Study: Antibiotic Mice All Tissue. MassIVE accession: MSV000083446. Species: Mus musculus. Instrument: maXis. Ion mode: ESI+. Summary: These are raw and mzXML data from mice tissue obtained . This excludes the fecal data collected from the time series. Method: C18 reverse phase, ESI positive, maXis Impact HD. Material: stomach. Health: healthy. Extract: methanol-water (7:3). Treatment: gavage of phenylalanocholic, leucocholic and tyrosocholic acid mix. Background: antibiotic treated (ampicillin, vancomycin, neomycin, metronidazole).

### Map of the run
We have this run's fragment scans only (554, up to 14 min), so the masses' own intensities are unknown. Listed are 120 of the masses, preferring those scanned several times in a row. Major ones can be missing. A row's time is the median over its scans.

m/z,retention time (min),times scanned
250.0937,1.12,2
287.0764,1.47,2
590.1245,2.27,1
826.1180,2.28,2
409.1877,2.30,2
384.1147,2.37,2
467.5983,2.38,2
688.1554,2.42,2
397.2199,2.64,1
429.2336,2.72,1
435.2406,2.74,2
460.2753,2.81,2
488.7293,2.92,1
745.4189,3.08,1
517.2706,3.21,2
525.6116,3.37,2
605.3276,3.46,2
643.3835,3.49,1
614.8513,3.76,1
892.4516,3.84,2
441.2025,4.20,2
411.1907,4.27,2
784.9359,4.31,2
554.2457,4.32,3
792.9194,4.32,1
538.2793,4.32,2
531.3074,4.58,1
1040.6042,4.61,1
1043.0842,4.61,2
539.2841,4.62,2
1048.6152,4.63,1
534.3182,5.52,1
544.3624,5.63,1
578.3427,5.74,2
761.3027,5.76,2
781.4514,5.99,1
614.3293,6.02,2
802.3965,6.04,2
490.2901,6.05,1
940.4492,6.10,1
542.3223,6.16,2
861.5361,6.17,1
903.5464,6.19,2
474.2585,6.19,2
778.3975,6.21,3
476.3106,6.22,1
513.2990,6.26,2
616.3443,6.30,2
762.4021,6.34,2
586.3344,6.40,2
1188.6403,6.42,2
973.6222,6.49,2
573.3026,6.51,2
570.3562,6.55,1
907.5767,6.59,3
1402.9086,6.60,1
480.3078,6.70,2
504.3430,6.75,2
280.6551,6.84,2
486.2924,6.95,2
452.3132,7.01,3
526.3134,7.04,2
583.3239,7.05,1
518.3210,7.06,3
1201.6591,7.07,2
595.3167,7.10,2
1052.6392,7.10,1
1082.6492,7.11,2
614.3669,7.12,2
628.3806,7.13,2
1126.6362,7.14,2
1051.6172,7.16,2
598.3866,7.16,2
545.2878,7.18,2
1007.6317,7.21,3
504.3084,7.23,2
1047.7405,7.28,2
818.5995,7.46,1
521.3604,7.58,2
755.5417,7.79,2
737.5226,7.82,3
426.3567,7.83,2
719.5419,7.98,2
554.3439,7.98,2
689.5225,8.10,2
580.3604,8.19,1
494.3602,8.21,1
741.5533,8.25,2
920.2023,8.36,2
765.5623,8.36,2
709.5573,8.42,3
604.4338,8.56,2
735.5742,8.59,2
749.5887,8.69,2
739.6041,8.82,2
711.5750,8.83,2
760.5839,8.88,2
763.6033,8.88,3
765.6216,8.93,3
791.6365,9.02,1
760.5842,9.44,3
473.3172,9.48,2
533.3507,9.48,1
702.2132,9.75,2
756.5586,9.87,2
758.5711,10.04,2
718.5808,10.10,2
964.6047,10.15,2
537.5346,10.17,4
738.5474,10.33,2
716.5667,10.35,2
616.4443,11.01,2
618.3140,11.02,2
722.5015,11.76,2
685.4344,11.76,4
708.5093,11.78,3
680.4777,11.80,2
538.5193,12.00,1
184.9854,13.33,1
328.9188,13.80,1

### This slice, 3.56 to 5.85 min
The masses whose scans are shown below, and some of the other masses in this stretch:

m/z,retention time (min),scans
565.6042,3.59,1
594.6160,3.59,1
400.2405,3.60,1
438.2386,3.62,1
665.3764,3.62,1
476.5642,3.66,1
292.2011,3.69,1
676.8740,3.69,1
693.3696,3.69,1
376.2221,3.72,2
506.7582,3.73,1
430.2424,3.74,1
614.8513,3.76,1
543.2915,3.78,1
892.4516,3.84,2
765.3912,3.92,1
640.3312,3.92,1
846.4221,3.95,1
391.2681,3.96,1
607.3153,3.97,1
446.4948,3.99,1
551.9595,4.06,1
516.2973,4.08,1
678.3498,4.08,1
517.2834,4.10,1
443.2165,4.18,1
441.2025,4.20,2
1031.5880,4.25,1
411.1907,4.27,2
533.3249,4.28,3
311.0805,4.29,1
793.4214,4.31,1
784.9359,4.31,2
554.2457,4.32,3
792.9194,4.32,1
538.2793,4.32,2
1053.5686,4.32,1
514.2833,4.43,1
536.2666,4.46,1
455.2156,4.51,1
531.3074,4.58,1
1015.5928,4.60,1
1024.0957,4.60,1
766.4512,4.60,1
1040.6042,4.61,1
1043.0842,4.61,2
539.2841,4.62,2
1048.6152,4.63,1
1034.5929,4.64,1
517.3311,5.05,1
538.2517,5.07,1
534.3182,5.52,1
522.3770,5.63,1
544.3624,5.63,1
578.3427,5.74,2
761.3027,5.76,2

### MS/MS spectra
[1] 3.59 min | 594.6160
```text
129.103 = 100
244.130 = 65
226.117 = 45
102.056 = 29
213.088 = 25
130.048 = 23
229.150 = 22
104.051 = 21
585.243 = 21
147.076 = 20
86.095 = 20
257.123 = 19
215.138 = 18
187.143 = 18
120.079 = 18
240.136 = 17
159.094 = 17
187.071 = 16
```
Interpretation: By mass alone: 147.076 C5H11N2O3+, 129.103 C6H13N2O+. Formula: undetermined. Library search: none.

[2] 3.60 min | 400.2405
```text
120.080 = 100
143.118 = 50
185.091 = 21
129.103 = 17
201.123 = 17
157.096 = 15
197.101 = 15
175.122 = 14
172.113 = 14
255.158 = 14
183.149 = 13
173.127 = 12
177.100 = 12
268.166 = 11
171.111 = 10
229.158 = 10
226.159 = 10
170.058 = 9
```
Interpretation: By mass alone: 143.118 C7H15N2O+, 129.103 C6H13N2O+, 120.080 C8H10N+. Formula: undetermined. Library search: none.

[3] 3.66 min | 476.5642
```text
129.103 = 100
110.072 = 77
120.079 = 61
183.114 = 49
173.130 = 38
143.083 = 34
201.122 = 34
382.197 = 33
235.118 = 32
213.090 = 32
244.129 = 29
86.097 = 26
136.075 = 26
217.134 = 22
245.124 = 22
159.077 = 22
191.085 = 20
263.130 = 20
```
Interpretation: By mass alone: 136.075 C8H10NO+, 129.103 C6H13N2O+, 86.097 C5H12N+. Formula: undetermined. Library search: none.

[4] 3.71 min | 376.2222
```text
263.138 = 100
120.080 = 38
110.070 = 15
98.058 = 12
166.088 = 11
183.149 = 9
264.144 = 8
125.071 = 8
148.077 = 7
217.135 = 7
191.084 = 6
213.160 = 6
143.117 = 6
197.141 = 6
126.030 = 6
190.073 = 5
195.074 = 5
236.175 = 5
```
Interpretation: Likely formula C20H29N3O4 ([M+H]+, ion C20H30N3O4+).
Peaks: 120.080: C8H10N+ | 125.071: C6H9N2O+ | 126.030: C4H4N3O2+ | 143.117: C7H15N2O+ | 183.149: C10H19N2O+ loss of C10H11NO3 | 213.160: C11H21N2O2+ loss of C9H9NO2 | 236.175: C13H22N3O+ loss of C7H8O3 | 263.138: C14H19N2O3+ loss of C6H11NO
Candidates for C20H29N3O4 [M+H]+, with the chance of each: Ile-Pro-Phe, CCC(C)C(N)C(=O)N1CCCC1C(=O)NC(Cc1ccccc1)C(=O)O (26%) | Leu-Pro-Phe, CC(C)CC(N)C(=O)N1CCCC1C(=O)NC(Cc1ccccc1)C(=O)O (14%) | Phe-Pro-Ile, CCC(C)C(NC(=O)C1CCCN1C(=O)C(N)Cc1ccccc1)C(=O)O (14%) | Ile-Phe-Pro, CCC(C)C(N)C(=O)NC(Cc1ccccc1)C(=O)N1CCCC1C(=O)O (4%) | other (42%)

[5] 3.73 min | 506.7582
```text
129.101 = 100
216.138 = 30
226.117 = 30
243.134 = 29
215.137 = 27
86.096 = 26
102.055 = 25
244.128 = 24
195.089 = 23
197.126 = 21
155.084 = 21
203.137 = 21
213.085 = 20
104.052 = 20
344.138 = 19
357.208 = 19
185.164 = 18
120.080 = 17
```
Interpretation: By mass alone: 120.080 C8H10N+, 102.055 C4H8NO2+, 86.096 C5H12N+. Formula: undetermined. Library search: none.

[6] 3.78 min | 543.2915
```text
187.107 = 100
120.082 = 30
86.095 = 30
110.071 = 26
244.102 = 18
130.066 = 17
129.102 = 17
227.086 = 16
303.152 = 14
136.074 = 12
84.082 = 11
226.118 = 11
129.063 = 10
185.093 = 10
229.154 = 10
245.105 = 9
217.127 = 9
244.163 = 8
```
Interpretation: By mass alone: 129.102 C6H13N2O+, 110.071 C5H8N3+. Formula: undetermined. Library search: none.

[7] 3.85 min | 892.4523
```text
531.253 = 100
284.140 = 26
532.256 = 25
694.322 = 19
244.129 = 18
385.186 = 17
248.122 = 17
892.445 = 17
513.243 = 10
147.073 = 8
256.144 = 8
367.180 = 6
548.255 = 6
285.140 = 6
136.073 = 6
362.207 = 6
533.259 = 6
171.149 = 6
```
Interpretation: Likely CC(C)C(N)C(=O)NC(C(=O)NC(Cc1ccc(O)cc1)C(=O)N1CCCC1C(=O)NC(Cc1c[nH]c2ccccc12)C(=O)NC(C(=O)NC(CCC(N)=O)C(=O)O)C(C)O)C(C)C or a close isomer (C44H61N9O11, [M+H]+). Likely class: Polypeptides.
Peaks: 171.149: C9H19N2O+ | 256.144: C15H18N3O+ | 284.140: C16H18N3O2+ | 285.140: C8H21N4O7+ | 694.322: C38H48NO11+ loss of C6H14N8 | 892.445: C44H62N9O11+ (precursor)

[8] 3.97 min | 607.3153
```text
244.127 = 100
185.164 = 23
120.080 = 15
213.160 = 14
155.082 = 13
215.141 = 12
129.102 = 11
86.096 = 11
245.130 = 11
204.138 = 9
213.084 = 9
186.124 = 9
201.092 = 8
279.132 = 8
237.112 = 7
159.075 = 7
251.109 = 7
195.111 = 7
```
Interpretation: By mass alone: 129.102 C6H13N2O+, 120.080 C8H10N+, 86.096 C5H12N+. Formula: undetermined. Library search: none.

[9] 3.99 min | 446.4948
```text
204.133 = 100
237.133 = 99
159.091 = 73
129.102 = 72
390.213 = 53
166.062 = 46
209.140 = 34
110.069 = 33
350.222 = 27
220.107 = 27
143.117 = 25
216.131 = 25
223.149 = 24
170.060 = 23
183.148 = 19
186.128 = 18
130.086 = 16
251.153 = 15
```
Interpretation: By mass alone: 159.091 C10H11N2+, 130.086 C6H12NO2+, 129.102 C6H13N2O+. Formula: undetermined. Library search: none.

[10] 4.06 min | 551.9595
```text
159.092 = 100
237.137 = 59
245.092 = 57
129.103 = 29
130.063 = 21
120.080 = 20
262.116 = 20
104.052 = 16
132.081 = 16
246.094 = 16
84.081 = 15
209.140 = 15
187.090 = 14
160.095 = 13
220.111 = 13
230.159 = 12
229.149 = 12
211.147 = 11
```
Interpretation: By mass alone: 159.092 C10H11N2+, 132.081 C9H10N+, 120.080 C8H10N+, 84.081 C5H10N+. Formula: undetermined. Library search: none.

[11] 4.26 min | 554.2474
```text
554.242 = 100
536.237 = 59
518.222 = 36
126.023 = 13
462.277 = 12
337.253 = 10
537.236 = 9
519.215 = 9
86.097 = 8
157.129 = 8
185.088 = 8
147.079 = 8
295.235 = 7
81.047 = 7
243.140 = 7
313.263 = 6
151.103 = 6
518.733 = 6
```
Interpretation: Precursor loses H2O to 536.237. Formula: undetermined. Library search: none.

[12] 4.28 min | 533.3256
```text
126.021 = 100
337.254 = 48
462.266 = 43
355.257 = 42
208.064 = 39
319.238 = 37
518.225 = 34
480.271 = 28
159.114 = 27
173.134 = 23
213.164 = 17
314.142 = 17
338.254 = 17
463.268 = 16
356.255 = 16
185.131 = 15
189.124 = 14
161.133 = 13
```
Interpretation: Likely formula C26H45NO7S ([M+NH4]+, ion C26H49N2O7S+). Likely class: Steroids and steroid derivatives.
Peaks: 161.133: C12H17+ | 185.131: C14H17+ | 208.064: C7H14NO4S+ | 213.164: C16H21+ | 314.142: C15H24NO4S+ | 319.238: C19H31N2O2+ | 337.254: C21H37OS+ loss of C5H12N2O6 | 338.254: C16H36NO6+ loss of C10H13NOS | 355.257: C19H35N2O4+ loss of C7H14O3S | 462.266: C26H40NO4S+
Candidates for C26H45NO7S [M+NH4]+, with the chance of each: taurohyocholic acid, CC(CCC(=O)NCCS(=O)(=O)O)C1CCC2C3C(O)C(O)C4CC(O)CCC4(C)C3CCC12C (27%) | CC(CCC(=O)NCCS(=O)(=O)O)C1CCC2C3(O)CCC4CC(O)CCC4(C)C3CC(O)C12C (5%) | CC(CCC(=O)NCCS(=O)(=O)O)C1CCC2(O)C3C(O)CC4CC(O)CCC4(C)C3CCC12C (4%) | other (64%)

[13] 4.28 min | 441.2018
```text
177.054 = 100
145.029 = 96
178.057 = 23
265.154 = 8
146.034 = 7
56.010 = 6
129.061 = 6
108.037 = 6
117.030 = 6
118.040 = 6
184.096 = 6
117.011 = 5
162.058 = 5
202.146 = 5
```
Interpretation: [M+H]+ of C24H28N2O6, probably Diferuloyl putrescine, COc1cc(C=CC(=O)NCCCCNC(=O)C=Cc2ccc(O)c(OC)c2)ccc1O.

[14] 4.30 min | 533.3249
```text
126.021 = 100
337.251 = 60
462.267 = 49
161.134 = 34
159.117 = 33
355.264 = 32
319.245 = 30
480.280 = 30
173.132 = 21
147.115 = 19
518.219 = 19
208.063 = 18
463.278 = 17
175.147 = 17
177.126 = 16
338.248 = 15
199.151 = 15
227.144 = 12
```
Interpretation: Likely formula C26H45NO7S ([M+NH4]+, ion C26H49N2O7S+). Likely class: Steroids and steroid derivatives.
Peaks: 126.021: C2H8NO3S+ | 159.117: C12H15+ | 173.132: C13H17+ | 175.147: C13H19+ | 177.126: C12H17O+ | 199.151: C12H23S+ | 208.063: C7H14NO4S+ | 319.245: C21H35S+ | 338.248: C23H32NO+ | 462.267: C26H40NO4S+
Candidates for C26H45NO7S [M+NH4]+, with the chance of each: taurohyocholic acid, CC(CCC(=O)NCCS(=O)(=O)O)C1CCC2C3C(O)C(O)C4CC(O)CCC4(C)C3CCC12C (27%) | CC(CCC(=O)NCCS(=O)(=O)O)C1CCC2C3(O)CCC4CC(O)CCC4(C)C3CC(O)C12C (5%) | CC(CCC(=O)NCCS(=O)(=O)O)C1CCC2(O)C3C(O)CC4CC(O)CCC4(C)C3CCC12C (4%) | other (64%)

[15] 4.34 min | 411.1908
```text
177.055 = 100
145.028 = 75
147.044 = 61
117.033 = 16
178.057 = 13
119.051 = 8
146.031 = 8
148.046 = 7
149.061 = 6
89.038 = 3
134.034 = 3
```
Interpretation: [M+H]+ of C23H26N2O5, probably COc1cc(C=CC(=O)NCCCCNC(=O)C=Cc2ccc(O)cc2)ccc1O. Likely class: Cinnamic acids and derivatives.
Peaks: 117.033: C8H5O+ | 145.028: C9H5O2+ | 147.044: C9H7O2+ coumaroyl acylium | 177.055: C10H9O3+ feruloyl acylium
Candidates for C23H26N2O5 [M+H]+, with the chance of each: COc1cc(C=CC(=O)NCCCCNC(=O)C=Cc2ccc(O)cc2)ccc1O (79%) | other (21%)

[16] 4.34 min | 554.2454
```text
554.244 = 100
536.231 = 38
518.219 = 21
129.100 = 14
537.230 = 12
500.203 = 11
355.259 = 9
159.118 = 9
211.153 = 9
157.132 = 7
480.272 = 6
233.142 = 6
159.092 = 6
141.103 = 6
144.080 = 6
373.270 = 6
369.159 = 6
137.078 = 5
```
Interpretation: By mass alone: 159.092 C10H11N2+, 144.080 C10H10N+, 141.103 C7H13N2O+. Formula: undetermined. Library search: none.

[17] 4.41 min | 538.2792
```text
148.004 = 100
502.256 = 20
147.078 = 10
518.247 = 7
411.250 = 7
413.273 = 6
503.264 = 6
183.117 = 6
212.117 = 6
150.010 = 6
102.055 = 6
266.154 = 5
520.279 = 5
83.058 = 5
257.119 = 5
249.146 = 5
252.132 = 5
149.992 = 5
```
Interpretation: Comes out with scan 12, and together they fit one molecule, C26H45NO7S, as [M+NH4]+ there and [M+Na]+ here. So this ion is probably C26H45NNaO7S+.
Peaks: 102.055: C4H8NO2+ | 147.078: C8H12NaO+ | 249.146: C13H22NaO3+ | 413.273: C23H41O4S+ loss of C3H4NNaO3
Candidates for C26H45NO7S [M+Na]+, with the chance of each: taurohyocholic acid, CC(CCC(=O)NCCS(=O)(=O)O)C1CCC2C3C(O)C(O)C4CC(O)CCC4(C)C3CCC12C (7%) | Taurocholic acid, CC(CCC(=O)NCCS(=O)(=O)O)C1CCC2C3C(O)CC4CC(O)CCC4(C)C3CC(O)C12C (6%) | CC(CCC(=O)NCCS(=O)(=O)O)C1CCC2C3(O)CCC4CC(O)CCC4(C)C3CC(O)C12C (6%) | other (81%)

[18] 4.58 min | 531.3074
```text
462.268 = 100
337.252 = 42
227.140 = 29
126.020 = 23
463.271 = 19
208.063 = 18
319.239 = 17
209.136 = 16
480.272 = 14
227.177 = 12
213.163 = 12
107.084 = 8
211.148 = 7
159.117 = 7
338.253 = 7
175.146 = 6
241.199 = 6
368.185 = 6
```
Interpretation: Tentative composition C26H47N2O7S+. Another ion of the same compound would help confirm this.

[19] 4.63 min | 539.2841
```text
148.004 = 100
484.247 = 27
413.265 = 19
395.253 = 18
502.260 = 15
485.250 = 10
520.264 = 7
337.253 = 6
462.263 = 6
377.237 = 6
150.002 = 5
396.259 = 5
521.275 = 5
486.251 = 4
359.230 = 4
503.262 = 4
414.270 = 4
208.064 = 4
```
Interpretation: Likely Taurocholic acid, CC(CCC(=O)NCCS(=O)(=O)O)C1CCC2C3C(O)CC4CC(O)CCC4(C)C3CC(O)C12C or a close isomer (C26H45NO7S, [M+Na]+). Likely class: Steroids and steroid derivatives. What was isolated is the M+1 isotope of that ion.

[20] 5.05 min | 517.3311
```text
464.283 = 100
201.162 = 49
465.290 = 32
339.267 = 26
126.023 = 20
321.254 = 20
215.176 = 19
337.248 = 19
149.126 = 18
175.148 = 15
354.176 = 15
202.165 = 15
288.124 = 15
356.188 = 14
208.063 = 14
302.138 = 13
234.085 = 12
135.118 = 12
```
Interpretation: Likely formula C26H45NO6S ([M+NH4]+, ion C26H49N2O6S+). Likely class: Steroids and steroid derivatives.
Peaks: 175.148: C13H19+ | 208.063: C7H14NO4S+ | 288.124: C13H22NO4S+ | 321.254: C19H33N2O2+ loss of C7H16O4S | 337.248: C19H33N2O3+ loss of C7H16O3S | 339.267: C24H35O+ | 356.188: C18H30NO4S+ loss of C8H19NO2 | 464.283: C26H42NO4S+ loss of 2 H2O + NH3 | 465.290: C26H43NO4S+•
Candidates for C26H45NO6S [M+NH4]+, with the chance of each: Taurodeoxycholic acid, CC(CCC(=O)NCCS(=O)(=O)O)C1CCC2C3CCC4CC(O)CCC4(C)C3CC(O)C12C (28%) | CC(CCC(=O)NCCS(=O)(=O)O)C1CCC2C1C(C)CC1C2C(O)CC2CC(O)CCC21C (6%) | CC(CCC(=O)NCCS(=O)(=O)O)C1CCC2C3C(O)CC4C(O)CCCC4(C)C3CCC12C (6%) | other (60%)

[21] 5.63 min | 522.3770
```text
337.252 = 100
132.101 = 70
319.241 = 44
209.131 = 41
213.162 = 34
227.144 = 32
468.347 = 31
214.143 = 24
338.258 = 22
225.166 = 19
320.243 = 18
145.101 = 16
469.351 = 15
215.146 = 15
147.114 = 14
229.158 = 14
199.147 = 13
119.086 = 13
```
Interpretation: The ion is C30H52NO6+. Likely class: Steroids and steroid derivatives.
Peaks: 119.086: C9H11+ | 132.101: C6H14NO2+ | 145.101: C11H13+ | 199.147: C15H19+ | 209.131: C16H17+ | 213.162: C16H21+ | 214.143: C11H20NO3+ | 229.158: C16H21O+ | 468.347: C30H46NO3+ loss of 3 H2O

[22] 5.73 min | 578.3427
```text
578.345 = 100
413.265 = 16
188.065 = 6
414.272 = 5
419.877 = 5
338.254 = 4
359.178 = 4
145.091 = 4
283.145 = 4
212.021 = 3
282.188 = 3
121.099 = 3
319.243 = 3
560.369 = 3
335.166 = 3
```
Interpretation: [M+Na]+ of C33H49NO6, probably Phe-CA, CC(CCC(=O)NC(Cc1ccccc1)C(=O)O)C1CCC2C3C(O)CC4CC(O)CCC4(C)C3CC(O)C12C. Likely class: Steroids and steroid derivatives. Another ion of the same compound would help confirm this.
Peaks: 338.254: C16H36NO6+ | 413.265: C24H38NaO4+ loss of C9H11NO2 | 414.272: C24H39NaO4+• | 578.345: C33H49NNaO6+ (precursor)

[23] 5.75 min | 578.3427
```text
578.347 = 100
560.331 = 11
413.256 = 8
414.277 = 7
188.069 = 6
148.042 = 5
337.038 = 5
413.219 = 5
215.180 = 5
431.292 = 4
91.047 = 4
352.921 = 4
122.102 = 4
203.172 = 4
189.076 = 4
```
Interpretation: [M+Na]+ of C33H49NO6; a weak lead is Phe-CA, CC(CCC(=O)NC(Cc1ccccc1)C(=O)O)C1CCC2C3C(O)CC4CC(O)CCC4(C)C3CC(O)C12C or something close to it. Another ion of the same compound would help confirm this.
Peaks: 188.069: C9H11NNaO2+ | 189.076: C9H12NNaO2+• | 215.180: C16H23+ | 413.219: C24H31NO5+• | 413.256: C25H35NO4+• | 414.277: C27H37NNaO+ loss of C6H12O5 | 560.331: C33H47NNaO5+ loss of H2O | 578.347: C33H49NNaO6+ (precursor)

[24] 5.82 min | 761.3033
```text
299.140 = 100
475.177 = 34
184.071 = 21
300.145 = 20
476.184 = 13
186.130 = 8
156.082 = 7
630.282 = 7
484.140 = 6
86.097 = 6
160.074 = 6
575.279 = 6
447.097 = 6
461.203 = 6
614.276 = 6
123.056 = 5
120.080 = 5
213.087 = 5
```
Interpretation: Likely formula C39H44N4O12 ([M+H]+, ion C39H45N4O12+). Likely class: Tetrapyrroles and derivatives.
Peaks: 120.080: C8H10N+ | 184.071: C7H10N3O3+ | 213.087: C9H13N2O4+ | 299.140: C20H17N3+• | 447.097: C15H19N4O12+ | 476.184: C31H26NO4+ | 484.140: C28H22NO7+ | 614.276: C36H40NO8+ loss of C3H5N3O4
Candidates for C39H44N4O12 [M+H]+, with the chance of each: Bilirubin glucuronide, C=CC1=C(C)C(=Cc2[nH]c(Cc3[nH]c(C=C4NC(=O)C(C)=C4C=C)c(C)c3CCC(=O)O)c(CCC(=O)OC3OC(C(=O)O)C(O)C(O)C3O)c2C)NC1=O (16%) | mono(glucosyluronic acid)bilirubin, C=CC1=C(C)C(=Cc2[nH]c(Cc3[nH]c(C=C4NC(=O)C(C)=C4C=C)c(C)c3CCC(=O)OC3OC(C(=O)O)C(O)C(O)C3O)c(CCC(=O)O)c2C)NC1=O (15%) | C=CC1=C(C)C(=Cc2[nH]c(Cc3[nH]c(C=C4NC(=O)C(C)=C4C=C)c(C)c3CCC(=O)O)c(CCC(=O)OC3C(O)OC(C(=O)O)C(O)C3O)c2C)NC1=O (5%) | other (64%)

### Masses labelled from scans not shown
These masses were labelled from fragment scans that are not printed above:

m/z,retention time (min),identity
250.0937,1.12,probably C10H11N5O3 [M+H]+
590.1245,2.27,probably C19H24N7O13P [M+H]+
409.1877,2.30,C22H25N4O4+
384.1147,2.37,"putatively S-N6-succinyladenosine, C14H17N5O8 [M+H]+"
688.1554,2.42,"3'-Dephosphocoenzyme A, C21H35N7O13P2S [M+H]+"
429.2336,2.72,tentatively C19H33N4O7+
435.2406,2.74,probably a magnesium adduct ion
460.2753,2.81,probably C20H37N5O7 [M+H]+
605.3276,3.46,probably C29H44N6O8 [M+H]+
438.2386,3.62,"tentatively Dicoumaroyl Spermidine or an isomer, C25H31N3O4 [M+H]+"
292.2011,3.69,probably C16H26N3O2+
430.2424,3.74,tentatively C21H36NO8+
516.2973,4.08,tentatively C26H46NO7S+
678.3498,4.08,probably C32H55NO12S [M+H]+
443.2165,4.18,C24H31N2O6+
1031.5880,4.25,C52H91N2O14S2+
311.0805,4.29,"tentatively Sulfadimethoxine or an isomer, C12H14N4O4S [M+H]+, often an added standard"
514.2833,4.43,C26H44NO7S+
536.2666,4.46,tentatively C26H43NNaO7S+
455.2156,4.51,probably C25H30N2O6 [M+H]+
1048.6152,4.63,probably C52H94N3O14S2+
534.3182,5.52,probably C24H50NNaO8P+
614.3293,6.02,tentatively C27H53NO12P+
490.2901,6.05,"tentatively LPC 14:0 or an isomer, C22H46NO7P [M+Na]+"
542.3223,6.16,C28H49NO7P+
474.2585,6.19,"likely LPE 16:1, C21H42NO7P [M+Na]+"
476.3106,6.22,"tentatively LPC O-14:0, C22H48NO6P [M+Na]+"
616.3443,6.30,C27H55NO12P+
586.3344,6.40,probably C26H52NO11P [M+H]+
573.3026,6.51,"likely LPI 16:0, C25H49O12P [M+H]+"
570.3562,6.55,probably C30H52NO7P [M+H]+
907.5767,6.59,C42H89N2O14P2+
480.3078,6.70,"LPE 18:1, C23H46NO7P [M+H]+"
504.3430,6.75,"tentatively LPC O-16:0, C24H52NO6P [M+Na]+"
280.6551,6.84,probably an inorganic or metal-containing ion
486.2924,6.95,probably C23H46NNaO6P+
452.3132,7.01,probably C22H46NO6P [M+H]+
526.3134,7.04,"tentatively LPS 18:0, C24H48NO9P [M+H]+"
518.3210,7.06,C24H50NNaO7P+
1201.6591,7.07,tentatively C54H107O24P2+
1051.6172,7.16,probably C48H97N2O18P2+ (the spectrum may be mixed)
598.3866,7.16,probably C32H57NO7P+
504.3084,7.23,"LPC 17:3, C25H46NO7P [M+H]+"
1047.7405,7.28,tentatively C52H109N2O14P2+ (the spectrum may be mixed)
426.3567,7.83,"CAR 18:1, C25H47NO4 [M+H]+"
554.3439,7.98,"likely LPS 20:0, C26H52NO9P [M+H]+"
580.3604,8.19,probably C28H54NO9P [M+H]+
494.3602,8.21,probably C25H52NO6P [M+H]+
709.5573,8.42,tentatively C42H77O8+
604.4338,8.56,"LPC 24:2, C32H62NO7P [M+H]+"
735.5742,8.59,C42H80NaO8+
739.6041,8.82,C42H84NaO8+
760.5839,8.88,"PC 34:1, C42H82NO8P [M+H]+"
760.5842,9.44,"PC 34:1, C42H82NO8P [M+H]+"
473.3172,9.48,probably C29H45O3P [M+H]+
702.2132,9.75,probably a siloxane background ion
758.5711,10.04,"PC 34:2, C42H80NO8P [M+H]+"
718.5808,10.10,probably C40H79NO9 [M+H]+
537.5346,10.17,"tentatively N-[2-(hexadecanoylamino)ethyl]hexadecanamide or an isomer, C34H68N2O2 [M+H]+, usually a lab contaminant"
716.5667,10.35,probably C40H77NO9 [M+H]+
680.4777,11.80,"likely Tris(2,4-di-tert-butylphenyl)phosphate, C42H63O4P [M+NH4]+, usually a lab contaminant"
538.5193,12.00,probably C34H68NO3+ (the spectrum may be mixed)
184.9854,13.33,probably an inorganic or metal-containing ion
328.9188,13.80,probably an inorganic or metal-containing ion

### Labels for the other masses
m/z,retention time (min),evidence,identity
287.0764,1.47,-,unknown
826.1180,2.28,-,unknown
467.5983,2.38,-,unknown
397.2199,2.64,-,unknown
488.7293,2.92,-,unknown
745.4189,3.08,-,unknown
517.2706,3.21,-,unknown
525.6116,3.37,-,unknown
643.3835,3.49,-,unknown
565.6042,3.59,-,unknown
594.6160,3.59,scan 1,unknown
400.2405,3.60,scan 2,unknown
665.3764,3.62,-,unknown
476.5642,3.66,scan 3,unknown
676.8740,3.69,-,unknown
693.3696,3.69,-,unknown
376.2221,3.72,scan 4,probably C20H29N3O4 [M+H]+
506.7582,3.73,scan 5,unknown
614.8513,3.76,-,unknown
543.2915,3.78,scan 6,unknown
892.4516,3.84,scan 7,"likely CC(C)C(N)C(=O)NC(C(=O)NC(Cc1ccc(O)cc1)C(=O)N1CCCC1C(=O)NC(Cc1c[nH]c2ccccc12)C(=O)NC(C(=O)NC(CCC(N)=O)C(=O)O)C(C)O)C(C)C or an isomer, C44H61N9O11 [M+H]+"
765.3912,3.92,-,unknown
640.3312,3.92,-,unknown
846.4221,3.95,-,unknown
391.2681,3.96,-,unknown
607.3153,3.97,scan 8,unknown
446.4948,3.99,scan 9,unknown
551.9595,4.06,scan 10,unknown
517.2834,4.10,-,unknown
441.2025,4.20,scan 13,"likely Diferuloyl putrescine, C24H28N2O6 [M+H]+"
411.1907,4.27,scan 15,"likely COc1cc(C=CC(=O)NCCCCNC(=O)C=Cc2ccc(O)cc2)ccc1O, C23H26N2O5 [M+H]+"
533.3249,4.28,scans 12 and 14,probably C26H45NO7S [M+NH4]+
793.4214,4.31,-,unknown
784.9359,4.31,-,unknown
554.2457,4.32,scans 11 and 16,unknown
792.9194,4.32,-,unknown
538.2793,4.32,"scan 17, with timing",probably [M+Na]+ of the molecule that gives 533.3249 (C26H45NO7S)
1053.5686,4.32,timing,probably [2M+Na]+ of the molecule that gives 533.3249 (C26H45NO7S)
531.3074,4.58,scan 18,tentatively C26H47N2O7S+
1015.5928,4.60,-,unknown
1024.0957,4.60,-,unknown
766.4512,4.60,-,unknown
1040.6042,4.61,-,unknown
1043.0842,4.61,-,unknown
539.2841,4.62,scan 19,perhaps an isotope peak of C26H45NNaO7S+
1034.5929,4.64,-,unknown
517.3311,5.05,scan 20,probably C26H45NO6S [M+NH4]+
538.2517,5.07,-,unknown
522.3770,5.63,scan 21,C30H52NO6+
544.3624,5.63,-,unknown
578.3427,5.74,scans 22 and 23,"likely Phe-CA, C33H49NO6 [M+Na]+"
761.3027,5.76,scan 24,probably C39H44N4O12 [M+H]+
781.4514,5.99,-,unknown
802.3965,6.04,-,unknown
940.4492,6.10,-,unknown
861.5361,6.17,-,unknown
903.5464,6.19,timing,probably [2M+H]+ of the molecule that gives 474.2585 (likely LPE 16:1)
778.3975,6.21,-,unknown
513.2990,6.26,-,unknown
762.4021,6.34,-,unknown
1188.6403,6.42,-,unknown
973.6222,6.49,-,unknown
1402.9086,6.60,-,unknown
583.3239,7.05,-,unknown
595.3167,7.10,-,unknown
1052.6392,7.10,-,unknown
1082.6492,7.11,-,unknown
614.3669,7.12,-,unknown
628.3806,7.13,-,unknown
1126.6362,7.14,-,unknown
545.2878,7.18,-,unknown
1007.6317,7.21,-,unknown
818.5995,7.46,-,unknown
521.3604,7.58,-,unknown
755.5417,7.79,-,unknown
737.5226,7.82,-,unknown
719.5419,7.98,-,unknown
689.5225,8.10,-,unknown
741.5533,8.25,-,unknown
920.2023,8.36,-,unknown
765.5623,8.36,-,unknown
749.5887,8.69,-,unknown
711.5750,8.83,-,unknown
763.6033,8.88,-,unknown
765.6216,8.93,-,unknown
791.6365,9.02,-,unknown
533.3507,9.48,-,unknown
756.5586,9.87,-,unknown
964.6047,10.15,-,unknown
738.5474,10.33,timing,probably [M+Na]+ of the molecule that gives 716.5667 (C40H77NO9)
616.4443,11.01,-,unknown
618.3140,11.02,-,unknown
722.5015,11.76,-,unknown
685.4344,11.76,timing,"probably [M+Na]+ of the molecule that gives 680.4777 (likely Tris(2,4-di-tert-butylphenyl)phosphate), usually a lab contaminant"
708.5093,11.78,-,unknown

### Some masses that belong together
- At 4.28 min, 3 masses probably come from one molecule, C26H45NO7S: 533.3249 [M+NH4]+, 538.2793 [M+Na]+ and 1053.5686 [2M+Na]+.
- At 6.19 min, 2 masses probably come from one molecule, likely LPE 16:1 (C21H42NO7P): 474.2585 [M+Na]+ and 903.5464 [2M+H]+.
- At 10.35 min, 2 masses probably come from one molecule, C40H77NO9: 716.5667 [M+H]+ and 738.5474 [M+Na]+.
- At 11.80 min, 2 masses probably come from one molecule, likely Tris(2,4-di-tert-butylphenyl)phosphate (C42H63O4P), usually a lab contaminant: 680.4777 [M+NH4]+ and 685.4344 [M+Na]+.